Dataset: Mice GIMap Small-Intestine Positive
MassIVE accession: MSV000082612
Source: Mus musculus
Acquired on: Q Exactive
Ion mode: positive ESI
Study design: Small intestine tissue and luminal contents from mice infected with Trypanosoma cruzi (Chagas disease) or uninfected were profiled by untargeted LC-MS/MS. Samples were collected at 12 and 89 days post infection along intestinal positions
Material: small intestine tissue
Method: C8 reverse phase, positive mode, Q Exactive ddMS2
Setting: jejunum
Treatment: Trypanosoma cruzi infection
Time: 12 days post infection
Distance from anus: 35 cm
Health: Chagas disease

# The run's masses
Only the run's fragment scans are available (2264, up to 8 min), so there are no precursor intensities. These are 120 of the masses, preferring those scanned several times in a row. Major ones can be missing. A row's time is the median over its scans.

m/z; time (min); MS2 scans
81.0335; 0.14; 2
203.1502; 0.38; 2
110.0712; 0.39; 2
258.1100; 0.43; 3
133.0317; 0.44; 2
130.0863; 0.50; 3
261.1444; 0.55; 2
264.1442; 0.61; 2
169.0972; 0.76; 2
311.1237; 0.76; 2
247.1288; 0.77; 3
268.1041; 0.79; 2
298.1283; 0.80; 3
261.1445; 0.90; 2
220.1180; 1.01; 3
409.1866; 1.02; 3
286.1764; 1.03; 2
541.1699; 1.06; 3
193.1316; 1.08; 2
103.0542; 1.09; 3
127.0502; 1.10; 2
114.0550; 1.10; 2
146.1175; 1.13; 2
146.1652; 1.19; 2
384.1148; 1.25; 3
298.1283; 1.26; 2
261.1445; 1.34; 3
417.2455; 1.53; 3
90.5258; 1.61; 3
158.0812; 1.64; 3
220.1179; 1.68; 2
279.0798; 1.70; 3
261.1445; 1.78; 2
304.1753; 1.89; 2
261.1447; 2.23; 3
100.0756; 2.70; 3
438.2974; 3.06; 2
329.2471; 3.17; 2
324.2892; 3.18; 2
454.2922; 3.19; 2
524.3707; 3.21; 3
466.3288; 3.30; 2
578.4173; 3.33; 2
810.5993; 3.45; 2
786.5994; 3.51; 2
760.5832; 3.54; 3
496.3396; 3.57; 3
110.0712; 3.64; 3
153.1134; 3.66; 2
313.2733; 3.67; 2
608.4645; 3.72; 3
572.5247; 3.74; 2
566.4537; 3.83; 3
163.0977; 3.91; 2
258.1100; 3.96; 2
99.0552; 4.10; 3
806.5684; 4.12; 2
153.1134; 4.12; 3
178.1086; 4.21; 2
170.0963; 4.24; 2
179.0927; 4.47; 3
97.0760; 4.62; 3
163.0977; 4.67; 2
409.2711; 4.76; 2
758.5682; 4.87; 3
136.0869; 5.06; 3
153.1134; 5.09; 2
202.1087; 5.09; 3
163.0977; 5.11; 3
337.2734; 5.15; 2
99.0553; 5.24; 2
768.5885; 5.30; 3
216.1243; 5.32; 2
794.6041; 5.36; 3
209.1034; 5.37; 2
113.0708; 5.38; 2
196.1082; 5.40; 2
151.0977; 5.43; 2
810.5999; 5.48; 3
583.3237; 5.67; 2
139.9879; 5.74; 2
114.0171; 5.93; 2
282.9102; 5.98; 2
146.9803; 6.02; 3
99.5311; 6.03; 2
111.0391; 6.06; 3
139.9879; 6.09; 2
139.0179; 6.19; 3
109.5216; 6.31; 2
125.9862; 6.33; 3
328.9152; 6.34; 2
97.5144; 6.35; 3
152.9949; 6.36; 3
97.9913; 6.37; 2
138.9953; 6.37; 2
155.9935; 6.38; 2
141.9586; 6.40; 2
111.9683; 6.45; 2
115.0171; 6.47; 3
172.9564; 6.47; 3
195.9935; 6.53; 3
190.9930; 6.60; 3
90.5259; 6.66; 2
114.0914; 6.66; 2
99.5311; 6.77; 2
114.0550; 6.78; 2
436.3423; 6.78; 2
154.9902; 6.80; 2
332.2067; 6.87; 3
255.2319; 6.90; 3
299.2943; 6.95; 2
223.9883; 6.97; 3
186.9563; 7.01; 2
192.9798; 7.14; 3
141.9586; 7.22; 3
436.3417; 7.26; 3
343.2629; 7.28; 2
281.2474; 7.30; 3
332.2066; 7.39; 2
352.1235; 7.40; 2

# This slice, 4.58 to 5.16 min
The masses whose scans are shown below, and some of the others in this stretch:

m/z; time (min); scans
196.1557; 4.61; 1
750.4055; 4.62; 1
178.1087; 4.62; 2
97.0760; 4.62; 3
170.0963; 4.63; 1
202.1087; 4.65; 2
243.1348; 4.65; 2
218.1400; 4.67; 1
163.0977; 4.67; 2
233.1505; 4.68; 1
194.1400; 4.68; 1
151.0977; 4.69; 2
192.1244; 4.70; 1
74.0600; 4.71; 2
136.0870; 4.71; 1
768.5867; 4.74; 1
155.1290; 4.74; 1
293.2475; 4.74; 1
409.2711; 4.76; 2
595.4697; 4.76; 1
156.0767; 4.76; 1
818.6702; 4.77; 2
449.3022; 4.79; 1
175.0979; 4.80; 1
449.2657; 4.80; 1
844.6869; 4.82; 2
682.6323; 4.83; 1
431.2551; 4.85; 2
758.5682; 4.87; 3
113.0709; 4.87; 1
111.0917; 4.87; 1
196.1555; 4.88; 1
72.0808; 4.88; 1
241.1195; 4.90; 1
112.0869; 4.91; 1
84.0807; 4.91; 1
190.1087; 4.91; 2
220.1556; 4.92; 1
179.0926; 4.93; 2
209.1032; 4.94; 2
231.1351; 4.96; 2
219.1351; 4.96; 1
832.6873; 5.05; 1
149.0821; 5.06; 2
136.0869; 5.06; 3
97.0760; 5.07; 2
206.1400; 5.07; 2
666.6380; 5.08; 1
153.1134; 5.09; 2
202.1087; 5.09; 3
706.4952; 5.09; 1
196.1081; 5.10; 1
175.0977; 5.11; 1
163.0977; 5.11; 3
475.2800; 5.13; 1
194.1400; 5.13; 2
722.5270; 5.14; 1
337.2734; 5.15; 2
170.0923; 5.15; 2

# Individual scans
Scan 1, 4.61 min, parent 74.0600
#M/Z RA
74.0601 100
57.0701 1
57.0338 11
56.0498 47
Neutral losses: NH3 to 57.0338, H2O to 56.0498. [M+H]+ of C3H7NO; best candidate, uncertain: Aminoacetone, CC(=O)CN.
Structure candidates for C3H7NO [M+H]+, most likely first:
Aminoacetone, CC(=O)CN, p=52%
not listed, p=48%

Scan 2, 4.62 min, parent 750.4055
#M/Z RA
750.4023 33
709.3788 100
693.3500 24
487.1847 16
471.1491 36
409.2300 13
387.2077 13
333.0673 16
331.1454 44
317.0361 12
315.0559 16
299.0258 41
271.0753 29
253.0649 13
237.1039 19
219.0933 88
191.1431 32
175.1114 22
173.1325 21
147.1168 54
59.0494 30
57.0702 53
Small ions: 173.1325 C13H17+, 147.1168 C11H15+, 59.0494 C3H7O+, 57.0702 C4H9+. Formula: undetermined. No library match.

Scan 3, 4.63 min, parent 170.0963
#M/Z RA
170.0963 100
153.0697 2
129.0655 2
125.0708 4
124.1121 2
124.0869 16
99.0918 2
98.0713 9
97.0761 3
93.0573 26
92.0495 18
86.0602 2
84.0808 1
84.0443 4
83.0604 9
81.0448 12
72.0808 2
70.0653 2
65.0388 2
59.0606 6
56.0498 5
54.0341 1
Neutral losses: C6H6 to 92.0495. The ion is C12H12N+.

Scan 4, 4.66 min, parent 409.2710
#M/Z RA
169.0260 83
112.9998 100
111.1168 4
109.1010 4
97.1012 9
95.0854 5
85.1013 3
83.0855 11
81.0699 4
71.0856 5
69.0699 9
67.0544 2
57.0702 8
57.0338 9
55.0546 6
Peaks explained: 169.0260 C4H10O5P+, 112.9998 CH6O4P+. Ion C20H42O6P+, likely [M+H]+ of C20H41O6P; structure open.
Structure candidates for C20H41O6P [M+H]+, most likely first:
CCCCCCCCCCCCCCCC1OCC(COP(=O)(O)OC)O1 (in silico), p=19%
not listed, p=81%

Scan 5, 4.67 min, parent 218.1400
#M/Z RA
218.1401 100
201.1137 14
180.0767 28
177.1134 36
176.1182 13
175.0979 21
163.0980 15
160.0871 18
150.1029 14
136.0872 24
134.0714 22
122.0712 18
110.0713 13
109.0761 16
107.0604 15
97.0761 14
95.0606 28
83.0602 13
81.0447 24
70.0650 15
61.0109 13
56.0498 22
Neutral losses: NH3 to 201.1137. Assigned ions: 136.0872 C7H10N3+, 134.0714 C7H8N3+, 95.0606 C5H7N2+, 81.0447 C4H5N2+. Best ion formula, uncertain: C11H16N5+.

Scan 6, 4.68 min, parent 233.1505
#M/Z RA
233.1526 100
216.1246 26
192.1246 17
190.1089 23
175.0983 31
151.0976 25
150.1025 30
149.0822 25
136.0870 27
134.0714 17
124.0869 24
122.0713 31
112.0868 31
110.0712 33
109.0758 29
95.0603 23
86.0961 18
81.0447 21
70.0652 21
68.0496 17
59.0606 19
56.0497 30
Neutral losses: NH3 to 216.1246. Candidate ion formulas, none certain: C11H17N6+ 0.59. If C11H17N6+: assigned product ions: 175.0983 C9H11N4+, 112.0868 C5H10N3+, 110.0712 C5H8N3+. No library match.

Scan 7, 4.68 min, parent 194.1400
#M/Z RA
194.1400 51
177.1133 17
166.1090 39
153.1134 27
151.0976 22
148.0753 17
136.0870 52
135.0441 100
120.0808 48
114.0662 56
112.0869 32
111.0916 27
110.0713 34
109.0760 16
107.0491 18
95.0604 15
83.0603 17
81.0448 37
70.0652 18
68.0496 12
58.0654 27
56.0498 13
Neutral losses: NH3 to 177.1133, C2H4 to 166.1090. Assigned ions: 166.1090 C7H12N5+, 136.0870 C7H10N3+, 81.0448 C4H5N2+. Best ion formula, uncertain: C9H16N5+.

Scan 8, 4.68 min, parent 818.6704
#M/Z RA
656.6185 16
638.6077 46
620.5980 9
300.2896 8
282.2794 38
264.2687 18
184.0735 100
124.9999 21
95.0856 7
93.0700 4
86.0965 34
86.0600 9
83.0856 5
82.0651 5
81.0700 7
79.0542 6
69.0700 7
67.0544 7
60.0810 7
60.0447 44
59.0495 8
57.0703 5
Neutral losses: C6H10O5 to 656.6185, C6H12O6 to 638.6077. Small ions: 86.0965 C5H12N+, 86.0600 C4H8NO+, 60.0810 C3H10N+, 60.0447 C2H6NO+, 59.0495 C3H7O+. Formula: undetermined. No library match.

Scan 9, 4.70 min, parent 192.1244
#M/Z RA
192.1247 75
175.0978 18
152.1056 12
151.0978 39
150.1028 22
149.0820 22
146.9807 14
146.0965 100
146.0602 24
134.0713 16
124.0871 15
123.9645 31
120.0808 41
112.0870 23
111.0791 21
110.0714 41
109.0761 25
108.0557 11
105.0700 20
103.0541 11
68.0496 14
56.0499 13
Neutral losses: NH3 to 175.0978. Peaks explained: 151.0978 C7H11N4+, 110.0714 C5H8N3+. Best ion formula, uncertain: C9H14N5+.

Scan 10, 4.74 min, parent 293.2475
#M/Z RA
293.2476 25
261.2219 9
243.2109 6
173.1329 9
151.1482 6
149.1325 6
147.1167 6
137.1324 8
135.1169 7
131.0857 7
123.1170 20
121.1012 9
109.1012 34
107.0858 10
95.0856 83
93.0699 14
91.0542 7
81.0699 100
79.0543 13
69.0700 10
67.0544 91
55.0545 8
Assigned product ions: 95.0856 C7H11+, 81.0699 C6H9+, 67.0544 C5H7+. A weak lead: FA 18:3 methyl ester, C19H32O2, [M+H]+.

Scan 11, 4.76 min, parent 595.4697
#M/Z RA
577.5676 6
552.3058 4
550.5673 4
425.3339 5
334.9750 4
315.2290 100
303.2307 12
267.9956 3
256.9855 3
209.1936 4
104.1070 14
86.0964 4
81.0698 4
Best ion formula, uncertain: C37H64NaO4+. Another ion of the same compound would help confirm this.

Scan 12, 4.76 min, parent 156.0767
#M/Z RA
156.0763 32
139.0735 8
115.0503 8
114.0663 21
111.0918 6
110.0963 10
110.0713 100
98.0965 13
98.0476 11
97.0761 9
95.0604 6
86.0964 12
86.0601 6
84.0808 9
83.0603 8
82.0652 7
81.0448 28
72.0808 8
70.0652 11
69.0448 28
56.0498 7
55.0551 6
Neutral losses: C2H2O to 114.0663, CH2O2 to 110.0713, C2H5NO2 to 81.0448. Assigned product ions: 114.0663 C4H8N3O+, 110.0713 C5H8N3+, 81.0448 C4H5N2+, 69.0448 C3H5N2+. [M+H]+ of C6H9N3O2, probably histidine, NC(Cc1c[nH]cn1)C(=O)O.
Structure candidates for C6H9N3O2 [M+H]+, most likely first:
histidine, NC(Cc1c[nH]cn1)C(=O)O, p=72%
not listed, p=28%

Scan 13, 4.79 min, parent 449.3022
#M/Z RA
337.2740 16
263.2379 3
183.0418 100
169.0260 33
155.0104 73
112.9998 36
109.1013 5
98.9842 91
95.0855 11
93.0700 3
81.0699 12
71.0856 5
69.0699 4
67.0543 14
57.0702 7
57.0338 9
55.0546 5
Fragment formulas: 183.0418 C5H12O5P+, 155.0104 C3H8O5P+, 98.9842 H4O4P+. Best ion formula, uncertain: C23H46O6P+.

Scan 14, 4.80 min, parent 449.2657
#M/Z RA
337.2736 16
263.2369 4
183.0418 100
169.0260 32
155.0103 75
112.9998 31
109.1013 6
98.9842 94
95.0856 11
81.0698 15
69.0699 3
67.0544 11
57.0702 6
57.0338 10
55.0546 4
Ion C22H42O7P+, likely [M+H]+ of C22H41O7P; structure open.
Structure candidates for C22H41O7P [M+H]+, most likely first:
CCCCCC=CCC=CCCCCCCCC(=O)OCC(O)COP(=O)(O)OC, p=44%
CCCCCC=CCC=CCCCCCCCC(=O)OC(CO)COP(=O)(O)OC (in silico), p=5%
not listed, p=51%

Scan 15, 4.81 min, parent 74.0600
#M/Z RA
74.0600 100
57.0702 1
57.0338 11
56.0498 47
Neutral losses: NH3 to 57.0338, H2O to 56.0498. Peaks explained: 57.0338 C3H5O+, 56.0498 C3H6N+. [M+H]+ of C3H7NO; best candidate, uncertain: Aminoacetone, CC(=O)CN.
Structure candidates for C3H7NO [M+H]+, most likely first:
Aminoacetone, CC(=O)CN, p=52%
not listed, p=48%

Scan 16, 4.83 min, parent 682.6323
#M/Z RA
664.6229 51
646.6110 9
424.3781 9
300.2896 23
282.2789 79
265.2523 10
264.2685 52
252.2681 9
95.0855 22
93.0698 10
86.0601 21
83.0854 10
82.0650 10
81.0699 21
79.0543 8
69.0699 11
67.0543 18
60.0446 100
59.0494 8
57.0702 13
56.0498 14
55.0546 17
Neutral losses: H2O to 664.6229. Fragment formulas: 282.2789 C18H36NO+, 60.0446 C2H6NO+. A weak lead: Cer 42:1;O4, C42H83NO5, [M+H]+.

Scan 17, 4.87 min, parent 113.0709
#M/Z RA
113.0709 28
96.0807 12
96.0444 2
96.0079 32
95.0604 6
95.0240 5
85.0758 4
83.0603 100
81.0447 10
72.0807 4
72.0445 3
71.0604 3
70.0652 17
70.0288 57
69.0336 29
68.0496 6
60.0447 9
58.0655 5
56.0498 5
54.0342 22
Neutral losses: CH2O to 83.0603, CH4O to 81.0447, HNCO to 70.0652. Assigned product ions: 83.0603 C4H7N2+, 81.0447 C4H5N2+, 70.0652 C4H8N+, 70.0288 C3H4NO+, 69.0336 C4H5O+, 54.0342 C3H4N+. Ion C5H9N2O+, likely [M+H]+ of C5H8N2O; structure open.
Structure candidates for C5H8N2O [M+H]+, most likely first:
2H-pyrimidin-1-ylmethanol, OCN1C=CC=NC1, p=13%
not listed, p=87%

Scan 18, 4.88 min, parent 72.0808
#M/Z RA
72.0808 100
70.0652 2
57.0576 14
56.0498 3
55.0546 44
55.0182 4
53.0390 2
Neutral losses: NH3 to 55.0546. Assigned ions: 56.0498 C3H6N+, 55.0546 C4H7+. The ion is C4H10N+.

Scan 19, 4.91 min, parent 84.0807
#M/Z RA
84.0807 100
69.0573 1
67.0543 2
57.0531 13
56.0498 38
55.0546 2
Neutral losses: C2H4 to 56.0498. Ion C5H10N+, likely [M+H]+ of C5H9N; structure open.

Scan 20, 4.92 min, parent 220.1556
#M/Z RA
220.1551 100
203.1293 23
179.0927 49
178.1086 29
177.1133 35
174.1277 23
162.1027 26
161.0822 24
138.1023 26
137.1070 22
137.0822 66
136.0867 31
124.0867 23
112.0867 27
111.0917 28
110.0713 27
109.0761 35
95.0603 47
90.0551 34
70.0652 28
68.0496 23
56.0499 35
Neutral losses: NH3 to 203.1293, C3H6 to 178.1086, C3H9N to 161.0822. Peaks explained: 137.0822 C6H9N4+, 95.0603 C5H7N2+, 56.0499 C3H6N+. Best ion formula, uncertain: C11H18N5+.

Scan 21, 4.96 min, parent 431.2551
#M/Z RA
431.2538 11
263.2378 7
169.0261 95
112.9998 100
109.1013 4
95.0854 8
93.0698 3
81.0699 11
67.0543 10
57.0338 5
Best ion formula, uncertain: C20H41NaO6P+. This scan alone may not settle the call.
Structure candidates for C20H41O6P [M+Na]+, most likely first:
CCCCCCCCCCCCCCCC1OCC(COP(=O)(O)OC)O1 (in silico), p=11%
not listed, p=89%

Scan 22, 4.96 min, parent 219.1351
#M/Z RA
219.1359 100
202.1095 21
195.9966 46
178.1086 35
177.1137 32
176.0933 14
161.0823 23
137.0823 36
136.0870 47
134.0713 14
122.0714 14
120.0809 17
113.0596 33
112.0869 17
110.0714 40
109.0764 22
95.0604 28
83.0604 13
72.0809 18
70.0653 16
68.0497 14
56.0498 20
Neutral losses: NH3 to 202.1095. Best ion formula, uncertain: C10H15N6+.

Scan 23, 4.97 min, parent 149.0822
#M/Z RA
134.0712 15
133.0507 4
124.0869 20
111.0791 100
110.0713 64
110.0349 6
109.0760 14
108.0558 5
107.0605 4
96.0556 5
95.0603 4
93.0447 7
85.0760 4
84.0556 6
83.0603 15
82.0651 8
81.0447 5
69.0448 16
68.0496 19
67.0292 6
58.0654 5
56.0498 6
Fragments: 110.0713 C5H8N3+, 68.0496 C4H6N+. Best ion formula, uncertain: C7H9N4+.

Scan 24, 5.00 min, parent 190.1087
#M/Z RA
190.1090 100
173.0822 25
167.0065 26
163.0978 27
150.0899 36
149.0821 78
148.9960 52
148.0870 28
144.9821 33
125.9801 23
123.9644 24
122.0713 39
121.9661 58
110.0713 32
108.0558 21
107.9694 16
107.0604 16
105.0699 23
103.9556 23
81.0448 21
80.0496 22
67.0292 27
Neutral losses: NH3 to 173.0822, HCN to 163.0978. The ion is C9H12N5+. This scan alone may not settle the call.

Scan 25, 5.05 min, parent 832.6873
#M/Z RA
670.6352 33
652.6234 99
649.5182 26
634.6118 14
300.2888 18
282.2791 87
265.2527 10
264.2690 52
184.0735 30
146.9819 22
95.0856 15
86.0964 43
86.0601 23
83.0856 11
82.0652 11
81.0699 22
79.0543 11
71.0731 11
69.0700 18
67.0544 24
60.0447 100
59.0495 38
Neutral losses: C6H10O5 to 670.6352, C6H12O6 to 652.6234. Small ions: 86.0964 C5H12N+, 86.0601 C4H8NO+, 67.0544 C5H7+, 60.0447 C2H6NO+, 59.0495 C3H7O+. Formula: undetermined. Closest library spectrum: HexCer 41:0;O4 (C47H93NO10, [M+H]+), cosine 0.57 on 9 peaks; too weak to name it.

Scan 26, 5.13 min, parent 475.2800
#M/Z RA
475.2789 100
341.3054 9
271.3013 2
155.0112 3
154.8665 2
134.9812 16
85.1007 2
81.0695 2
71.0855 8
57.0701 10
Assigned product ions: 341.3054 C21H41O3+, 134.9812 CH5NaO4P+, 71.0855 C5H11+, 57.0701 C4H9+. Ion C22H45NaO7P+, likely [M+Na]+ of C22H45O7P; structure open. Likely class: Glycerophospholipids.
Structure candidates for C22H45O7P [M+Na]+, most likely first:
CCCCCCCCCCCCCCCCCC(=O)OCC(O)COP(=O)(O)OC, p=63%
not listed, p=37%

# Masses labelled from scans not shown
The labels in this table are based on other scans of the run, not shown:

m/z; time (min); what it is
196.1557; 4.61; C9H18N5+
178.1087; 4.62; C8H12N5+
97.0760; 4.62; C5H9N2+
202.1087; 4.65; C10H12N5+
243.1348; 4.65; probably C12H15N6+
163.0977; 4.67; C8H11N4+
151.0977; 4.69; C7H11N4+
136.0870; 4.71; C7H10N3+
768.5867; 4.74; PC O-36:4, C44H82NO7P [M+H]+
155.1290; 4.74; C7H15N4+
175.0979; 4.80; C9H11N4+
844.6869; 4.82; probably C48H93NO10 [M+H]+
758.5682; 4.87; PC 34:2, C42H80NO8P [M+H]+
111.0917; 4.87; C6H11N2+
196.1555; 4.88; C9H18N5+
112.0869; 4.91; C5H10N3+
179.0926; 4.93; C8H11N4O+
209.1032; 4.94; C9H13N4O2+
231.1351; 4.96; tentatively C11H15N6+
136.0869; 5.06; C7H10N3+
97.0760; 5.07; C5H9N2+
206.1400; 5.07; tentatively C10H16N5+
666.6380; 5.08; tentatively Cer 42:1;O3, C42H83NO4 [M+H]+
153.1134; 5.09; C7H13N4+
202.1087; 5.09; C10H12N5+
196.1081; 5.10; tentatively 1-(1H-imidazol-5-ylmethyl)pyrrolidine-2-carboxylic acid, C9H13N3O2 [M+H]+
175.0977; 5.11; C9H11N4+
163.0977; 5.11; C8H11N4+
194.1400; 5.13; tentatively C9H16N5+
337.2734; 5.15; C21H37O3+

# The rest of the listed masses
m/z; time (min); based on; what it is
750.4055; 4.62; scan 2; unassigned
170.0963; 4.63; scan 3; probably C12H12N+
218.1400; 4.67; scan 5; tentatively C11H16N5+
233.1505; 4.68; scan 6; unassigned
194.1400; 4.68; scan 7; tentatively C9H16N5+
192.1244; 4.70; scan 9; tentatively C9H14N5+
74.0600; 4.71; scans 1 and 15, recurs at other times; tentatively Aminoacetone, C3H7NO [M+H]+ (perhaps background, or a peak's tail)
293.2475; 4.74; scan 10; tentatively FA 18:3 methyl ester, C19H32O2 [M+H]+
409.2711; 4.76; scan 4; probably C20H41O6P [M+H]+
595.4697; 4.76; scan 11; tentatively C37H64NaO4+
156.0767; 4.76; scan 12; likely histidine, C6H9N3O2 [M+H]+
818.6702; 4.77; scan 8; unassigned
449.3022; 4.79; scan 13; tentatively C23H46O6P+
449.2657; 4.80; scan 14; probably C22H41O7P [M+H]+
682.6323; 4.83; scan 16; tentatively Cer 42:1;O4, C42H83NO5 [M+H]+
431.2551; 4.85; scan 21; tentatively C20H41NaO6P+
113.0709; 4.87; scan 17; probably C5H8N2O [M+H]+
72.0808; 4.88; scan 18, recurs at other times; C4H10N+ (perhaps background, or a peak's tail)
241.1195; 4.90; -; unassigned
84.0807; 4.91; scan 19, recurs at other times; probably C5H9N [M+H]+ (perhaps background, or a peak's tail)
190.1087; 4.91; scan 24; probably C9H12N5+
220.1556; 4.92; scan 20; tentatively C11H18N5+
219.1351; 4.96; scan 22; tentatively C10H15N6+
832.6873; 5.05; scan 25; unassigned
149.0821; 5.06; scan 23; tentatively C7H9N4+
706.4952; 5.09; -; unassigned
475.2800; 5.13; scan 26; probably C22H45O7P [M+Na]+
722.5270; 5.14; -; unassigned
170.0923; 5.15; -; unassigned